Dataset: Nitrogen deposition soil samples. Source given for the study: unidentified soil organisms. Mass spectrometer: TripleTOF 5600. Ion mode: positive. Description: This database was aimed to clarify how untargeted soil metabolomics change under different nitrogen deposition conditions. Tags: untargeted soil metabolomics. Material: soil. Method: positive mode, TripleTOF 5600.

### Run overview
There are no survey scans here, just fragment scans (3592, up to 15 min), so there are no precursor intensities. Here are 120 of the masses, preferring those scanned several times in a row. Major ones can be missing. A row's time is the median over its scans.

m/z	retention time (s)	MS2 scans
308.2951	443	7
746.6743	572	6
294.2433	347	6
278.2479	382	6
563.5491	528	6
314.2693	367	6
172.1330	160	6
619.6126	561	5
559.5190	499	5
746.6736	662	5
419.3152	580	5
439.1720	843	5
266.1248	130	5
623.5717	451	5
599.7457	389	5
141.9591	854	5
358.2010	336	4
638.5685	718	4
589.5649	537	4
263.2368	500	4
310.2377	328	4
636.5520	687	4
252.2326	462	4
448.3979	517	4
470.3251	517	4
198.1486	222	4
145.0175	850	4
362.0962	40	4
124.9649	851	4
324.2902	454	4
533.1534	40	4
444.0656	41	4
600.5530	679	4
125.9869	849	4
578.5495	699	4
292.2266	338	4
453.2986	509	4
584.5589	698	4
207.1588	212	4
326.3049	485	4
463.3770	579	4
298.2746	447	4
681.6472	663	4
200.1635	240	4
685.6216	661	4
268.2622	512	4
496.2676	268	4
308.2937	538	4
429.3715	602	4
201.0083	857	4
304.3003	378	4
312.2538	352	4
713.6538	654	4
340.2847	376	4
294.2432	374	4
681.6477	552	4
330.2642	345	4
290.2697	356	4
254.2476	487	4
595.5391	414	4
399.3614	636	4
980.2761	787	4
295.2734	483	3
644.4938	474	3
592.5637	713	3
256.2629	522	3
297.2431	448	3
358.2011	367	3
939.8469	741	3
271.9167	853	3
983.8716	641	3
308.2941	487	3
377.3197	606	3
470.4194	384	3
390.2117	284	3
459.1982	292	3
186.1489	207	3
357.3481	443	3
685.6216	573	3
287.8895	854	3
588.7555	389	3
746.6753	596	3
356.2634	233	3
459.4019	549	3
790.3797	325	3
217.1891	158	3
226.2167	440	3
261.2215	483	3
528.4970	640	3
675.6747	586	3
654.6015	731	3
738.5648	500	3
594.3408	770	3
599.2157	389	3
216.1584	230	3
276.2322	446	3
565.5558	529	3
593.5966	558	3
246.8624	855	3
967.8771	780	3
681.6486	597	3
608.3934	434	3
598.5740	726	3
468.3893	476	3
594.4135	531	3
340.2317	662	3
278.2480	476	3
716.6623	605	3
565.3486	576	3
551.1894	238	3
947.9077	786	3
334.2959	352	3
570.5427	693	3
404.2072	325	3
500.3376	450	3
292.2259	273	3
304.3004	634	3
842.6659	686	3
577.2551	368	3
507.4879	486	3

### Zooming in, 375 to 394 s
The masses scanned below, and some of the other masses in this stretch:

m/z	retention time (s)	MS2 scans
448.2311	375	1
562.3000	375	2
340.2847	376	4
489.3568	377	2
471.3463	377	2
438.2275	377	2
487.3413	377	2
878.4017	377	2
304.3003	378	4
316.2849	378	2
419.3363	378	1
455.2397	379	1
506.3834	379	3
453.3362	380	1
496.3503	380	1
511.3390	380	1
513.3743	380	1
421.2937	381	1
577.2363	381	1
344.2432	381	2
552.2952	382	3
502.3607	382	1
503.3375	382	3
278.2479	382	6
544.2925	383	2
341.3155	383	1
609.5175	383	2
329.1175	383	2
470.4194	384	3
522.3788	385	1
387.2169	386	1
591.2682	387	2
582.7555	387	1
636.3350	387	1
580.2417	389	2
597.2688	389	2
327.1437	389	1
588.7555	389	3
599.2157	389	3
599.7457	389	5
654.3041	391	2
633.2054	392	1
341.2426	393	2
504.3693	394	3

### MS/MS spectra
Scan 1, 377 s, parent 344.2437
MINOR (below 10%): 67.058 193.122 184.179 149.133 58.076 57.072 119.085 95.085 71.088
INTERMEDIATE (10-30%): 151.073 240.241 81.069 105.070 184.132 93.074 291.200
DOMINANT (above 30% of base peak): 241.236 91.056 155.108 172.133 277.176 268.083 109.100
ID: Ion formula probably C18H34NO5+. A better scan would help confirm this.

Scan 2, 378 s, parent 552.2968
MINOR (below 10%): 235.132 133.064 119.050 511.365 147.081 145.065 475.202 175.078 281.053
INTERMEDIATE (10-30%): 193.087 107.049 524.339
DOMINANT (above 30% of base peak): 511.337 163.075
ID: Ion formula probably C32H42NO7+. A better scan would help confirm this. (p = 0.77).
Fragment ions:
107.049: C7H7O+
119.050: C8H7O+
133.064: C9H9O+
145.065: C10H9O+
147.081: C10H11O+
163.075: C10H11O2+
193.087: C11H13O3+
235.132: C14H19O3+

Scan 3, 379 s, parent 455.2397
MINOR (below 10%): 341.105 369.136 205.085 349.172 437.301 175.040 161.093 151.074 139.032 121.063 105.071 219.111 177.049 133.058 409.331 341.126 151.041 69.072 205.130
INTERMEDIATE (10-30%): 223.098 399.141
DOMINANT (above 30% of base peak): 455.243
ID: Composition C25H36NaO6+; not identified further. Another ion of the same compound would help confirm this.

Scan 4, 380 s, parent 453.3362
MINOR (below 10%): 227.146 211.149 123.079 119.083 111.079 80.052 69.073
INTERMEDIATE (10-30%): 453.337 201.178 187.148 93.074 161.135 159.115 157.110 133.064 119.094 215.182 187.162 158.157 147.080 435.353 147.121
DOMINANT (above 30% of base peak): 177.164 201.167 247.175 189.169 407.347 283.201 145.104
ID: Ion formula probably C30H45O3+. A better scan would help confirm this. Some main peaks are unassigned, so the spectrum may be mixed.

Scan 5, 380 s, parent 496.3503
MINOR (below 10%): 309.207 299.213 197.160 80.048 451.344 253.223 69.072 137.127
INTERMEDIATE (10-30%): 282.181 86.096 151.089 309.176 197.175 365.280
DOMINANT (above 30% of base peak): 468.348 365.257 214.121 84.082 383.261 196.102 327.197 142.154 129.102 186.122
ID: Small ions: 86.096 C5H12N+, 84.082 C5H10N+.

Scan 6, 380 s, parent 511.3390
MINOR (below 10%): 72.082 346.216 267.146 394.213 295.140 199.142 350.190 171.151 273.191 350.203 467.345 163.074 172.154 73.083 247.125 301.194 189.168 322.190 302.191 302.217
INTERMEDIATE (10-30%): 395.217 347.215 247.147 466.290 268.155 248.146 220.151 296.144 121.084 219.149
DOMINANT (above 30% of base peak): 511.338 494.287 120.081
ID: Small ions: 171.151 C9H19N2O+, 120.081 C8H10N+, 72.082 C4H10N+.

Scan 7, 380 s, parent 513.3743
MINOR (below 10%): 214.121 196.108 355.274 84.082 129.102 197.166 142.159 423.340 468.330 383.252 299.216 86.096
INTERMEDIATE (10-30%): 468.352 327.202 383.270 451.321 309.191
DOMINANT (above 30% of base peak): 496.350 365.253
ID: Ion formula probably C25H49N6O5+. (p = 0.58).
Fragment ions:
84.082: C5H10N+
86.096: C5H12N+
129.102: C6H13N2O+
142.159: C9H20N+
196.108: C9H14N3O2+
197.166: C11H21N2O+
309.191: C15H25N4O3+
327.202: C15H27N4O4+ (C10H22N2O lost)
355.274: C23H35N2O+
383.252: C20H35N2O5+ (C5H14N4 lost)
468.352: C24H46N5O4+ (CH3NO lost)
496.350: C25H46N5O5+ (NH3 lost)

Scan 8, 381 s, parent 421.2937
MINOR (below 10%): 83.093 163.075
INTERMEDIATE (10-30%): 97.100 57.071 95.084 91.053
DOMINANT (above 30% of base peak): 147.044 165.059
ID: Ion formula probably C25H41O5+. (p = 0.73).
Chance of each structure for C25H40O5 [M+H]+:
O=C(C=Cc1ccc(O)cc1)OC(CCCCCCO)CCCCCCCCCO: 20%
not listed: 80%
Fragment ions:
57.071: C4H9+
91.053: C7H7+
97.100: C7H13+
147.044: C9H7O2+
163.075: C10H11O2+

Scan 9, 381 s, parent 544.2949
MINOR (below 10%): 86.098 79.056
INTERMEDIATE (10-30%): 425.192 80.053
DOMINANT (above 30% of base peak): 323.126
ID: Ion formula probably C30H42NO8+. A better scan would help confirm this. (p = 0.70).
Chance of each structure for C30H38O8 [M+NH4]+:
COc1cc(C2Oc3c(OC)cc(C=CCOC(=O)CC(C)C)cc3C2COC(=O)CC(C)C)ccc1O: 28%
not listed: 72%
Fragment ions:
323.126: C20H19O4+
425.192: C25H29O6+ (C5H13NO2 lost)

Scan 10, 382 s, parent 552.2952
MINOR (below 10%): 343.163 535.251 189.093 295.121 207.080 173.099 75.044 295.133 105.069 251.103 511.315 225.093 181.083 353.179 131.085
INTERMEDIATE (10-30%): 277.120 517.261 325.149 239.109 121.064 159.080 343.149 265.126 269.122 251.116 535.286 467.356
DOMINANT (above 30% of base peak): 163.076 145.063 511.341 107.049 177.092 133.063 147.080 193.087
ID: Ion formula probably C32H42NO7+. (p = 0.82).
Fragment ions:
75.044: C3H7O2+
105.069: C8H9+
107.049: C7H7O+
121.064: C8H9O+
131.085: C10H11+
133.063: C9H9O+
147.080: C10H11O+
159.080: C11H11O+
163.076: C10H11O2+
177.092: C11H13O2+
189.093: C12H13O2+
193.087: C11H13O3+
207.080: C15H11O+
225.093: C15H13O2+
295.133: C19H19O3+
517.261: C32H37O6+ (H2O + NH3 lost)

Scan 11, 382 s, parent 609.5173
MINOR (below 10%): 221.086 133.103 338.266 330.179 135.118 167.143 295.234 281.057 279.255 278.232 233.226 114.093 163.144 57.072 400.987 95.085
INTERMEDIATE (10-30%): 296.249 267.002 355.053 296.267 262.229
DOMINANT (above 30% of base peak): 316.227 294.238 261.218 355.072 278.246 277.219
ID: Small ions: 135.118 C10H15+, 114.093 C6H12NO+.

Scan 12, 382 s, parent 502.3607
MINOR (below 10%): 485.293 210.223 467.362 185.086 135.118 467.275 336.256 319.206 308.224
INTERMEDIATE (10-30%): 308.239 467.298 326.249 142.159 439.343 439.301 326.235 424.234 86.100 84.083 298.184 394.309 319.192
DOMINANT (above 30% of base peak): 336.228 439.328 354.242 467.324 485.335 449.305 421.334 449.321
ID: Ion formula probably C24H48N5O6+. Another ion of the same compound would help confirm this. (p = 0.53).
Fragment ions:
135.118: C10H15+
142.159: C9H20N+
210.223: C14H28N+
308.239: C22H30N+
326.235: C18H32NO4+ (C6H16N4O2 lost)
326.249: C22H32NO+
394.309: C22H40N3O3+ (C2H8N2O3 lost)
439.328: C23H43N4O4+ (CH5NO2 lost)
467.324: C24H43N4O5+ (H2O + NH3 lost)
485.335: C24H45N4O6+ (NH3 lost)

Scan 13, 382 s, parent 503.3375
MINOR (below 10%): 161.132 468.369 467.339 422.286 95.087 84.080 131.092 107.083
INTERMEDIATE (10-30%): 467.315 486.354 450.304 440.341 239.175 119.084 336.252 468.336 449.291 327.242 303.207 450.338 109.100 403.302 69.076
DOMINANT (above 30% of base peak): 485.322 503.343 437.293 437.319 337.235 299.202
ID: Precursor loses 2 H2O to 467.315. Small ions: 95.087 C7H11+, 84.080 C5H10N+.

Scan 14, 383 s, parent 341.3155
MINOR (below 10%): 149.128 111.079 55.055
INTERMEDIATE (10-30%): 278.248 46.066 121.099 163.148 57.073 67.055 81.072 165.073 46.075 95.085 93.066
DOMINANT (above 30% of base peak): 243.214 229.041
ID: Ion formula probably C20H41N2O2+. Another ion of the same compound would help confirm this.

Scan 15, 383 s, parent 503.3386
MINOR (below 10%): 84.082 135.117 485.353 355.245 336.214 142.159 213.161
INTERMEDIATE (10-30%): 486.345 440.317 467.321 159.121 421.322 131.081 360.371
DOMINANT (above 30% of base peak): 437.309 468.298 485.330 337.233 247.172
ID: Precursor loses H2O to 485.330, 2 H2O to 467.321. Small ions: 135.117 C10H15+, 84.082 C5H10N+.

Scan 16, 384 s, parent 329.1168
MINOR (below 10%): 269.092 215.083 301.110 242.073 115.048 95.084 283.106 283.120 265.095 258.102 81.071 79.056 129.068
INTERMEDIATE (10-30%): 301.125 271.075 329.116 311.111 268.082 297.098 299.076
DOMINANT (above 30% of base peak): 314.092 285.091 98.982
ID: Ion formula probably C22H17O3+. (p = 0.67).
Fragment ions:
271.075: C19H11O2+ (C3H6O lost)
285.091: C20H13O2+ (C2H4O lost)
301.125: C21H17O2+ (CO lost)
329.116: C22H17O3+ precursor

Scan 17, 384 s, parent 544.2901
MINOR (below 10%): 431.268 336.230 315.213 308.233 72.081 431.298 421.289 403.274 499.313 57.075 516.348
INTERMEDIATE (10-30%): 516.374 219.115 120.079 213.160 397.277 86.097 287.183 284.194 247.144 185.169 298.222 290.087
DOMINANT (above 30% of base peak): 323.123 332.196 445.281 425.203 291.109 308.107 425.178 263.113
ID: Composition C30H42NO8+; not identified further. A better scan would help confirm this. (p = 0.97).
Fragment ions:
219.115: C17H15+
263.113: C11H19O7+
287.183: C15H27O5+
290.087: C11H16NO8+
291.109: C12H19O8+
315.213: C24H27+
336.230: C23H30NO+

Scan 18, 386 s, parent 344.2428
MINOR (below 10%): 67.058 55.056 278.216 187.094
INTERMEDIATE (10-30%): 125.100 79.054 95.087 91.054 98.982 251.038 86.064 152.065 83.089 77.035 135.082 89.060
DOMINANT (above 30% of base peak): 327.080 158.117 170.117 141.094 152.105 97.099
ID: Ion formula probably C18H34NO5+. Some main peaks are unassigned, so the spectrum may be mixed.

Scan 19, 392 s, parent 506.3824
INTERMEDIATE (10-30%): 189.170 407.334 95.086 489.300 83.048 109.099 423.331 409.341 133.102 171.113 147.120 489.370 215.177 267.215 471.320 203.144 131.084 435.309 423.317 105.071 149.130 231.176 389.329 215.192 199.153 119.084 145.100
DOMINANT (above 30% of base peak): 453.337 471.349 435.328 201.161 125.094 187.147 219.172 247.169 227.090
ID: Ion formula probably C30H52NO5+. (p = 0.63).
Fragment ions:
83.048: C5H7O+
95.086: C7H11+
105.071: C8H9+
133.102: C10H13+
187.147: C14H19+
203.144: C14H19O+
219.172: C15H23O+
227.090: C11H15O5+
231.176: C16H23O+
247.169: C16H23O2+
407.334: C29H43O+
435.309: C26H43O5+ (C4H9N lost)
435.328: C30H43O2+
453.337: C30H45O3+ (2 H2O + NH3 lost)
471.349: C30H47O4+ (H2O + NH3 lost)

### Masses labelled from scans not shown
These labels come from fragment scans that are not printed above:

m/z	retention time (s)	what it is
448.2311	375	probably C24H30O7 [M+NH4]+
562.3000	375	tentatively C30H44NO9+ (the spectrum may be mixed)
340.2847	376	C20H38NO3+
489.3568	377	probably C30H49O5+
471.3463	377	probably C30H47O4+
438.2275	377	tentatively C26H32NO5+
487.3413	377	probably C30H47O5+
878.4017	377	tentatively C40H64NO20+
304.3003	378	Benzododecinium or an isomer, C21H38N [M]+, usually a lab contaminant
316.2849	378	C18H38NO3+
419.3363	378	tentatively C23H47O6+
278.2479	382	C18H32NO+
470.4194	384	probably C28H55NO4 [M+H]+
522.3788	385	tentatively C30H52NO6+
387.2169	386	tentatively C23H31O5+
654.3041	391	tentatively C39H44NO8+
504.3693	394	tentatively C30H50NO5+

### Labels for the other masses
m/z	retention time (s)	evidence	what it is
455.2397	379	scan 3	probably C25H36NaO6+
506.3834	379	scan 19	tentatively C30H52NO5+
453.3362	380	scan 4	tentatively C30H45O3+ (the spectrum may be mixed)
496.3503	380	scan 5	unknown
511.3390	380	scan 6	unknown
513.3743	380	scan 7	tentatively C25H49N6O5+
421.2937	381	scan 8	tentatively C25H41O5+
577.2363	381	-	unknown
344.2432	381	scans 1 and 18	tentatively C18H34NO5+
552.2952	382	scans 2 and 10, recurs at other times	tentatively C32H42NO7+ (perhaps background, or a peak's tail)
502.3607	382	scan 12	tentatively C24H48N5O6+
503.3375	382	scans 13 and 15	unknown
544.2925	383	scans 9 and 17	tentatively C30H42NO8+
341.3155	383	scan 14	tentatively C20H41N2O2+
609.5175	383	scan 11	unknown
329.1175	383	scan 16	tentatively C22H17O3+
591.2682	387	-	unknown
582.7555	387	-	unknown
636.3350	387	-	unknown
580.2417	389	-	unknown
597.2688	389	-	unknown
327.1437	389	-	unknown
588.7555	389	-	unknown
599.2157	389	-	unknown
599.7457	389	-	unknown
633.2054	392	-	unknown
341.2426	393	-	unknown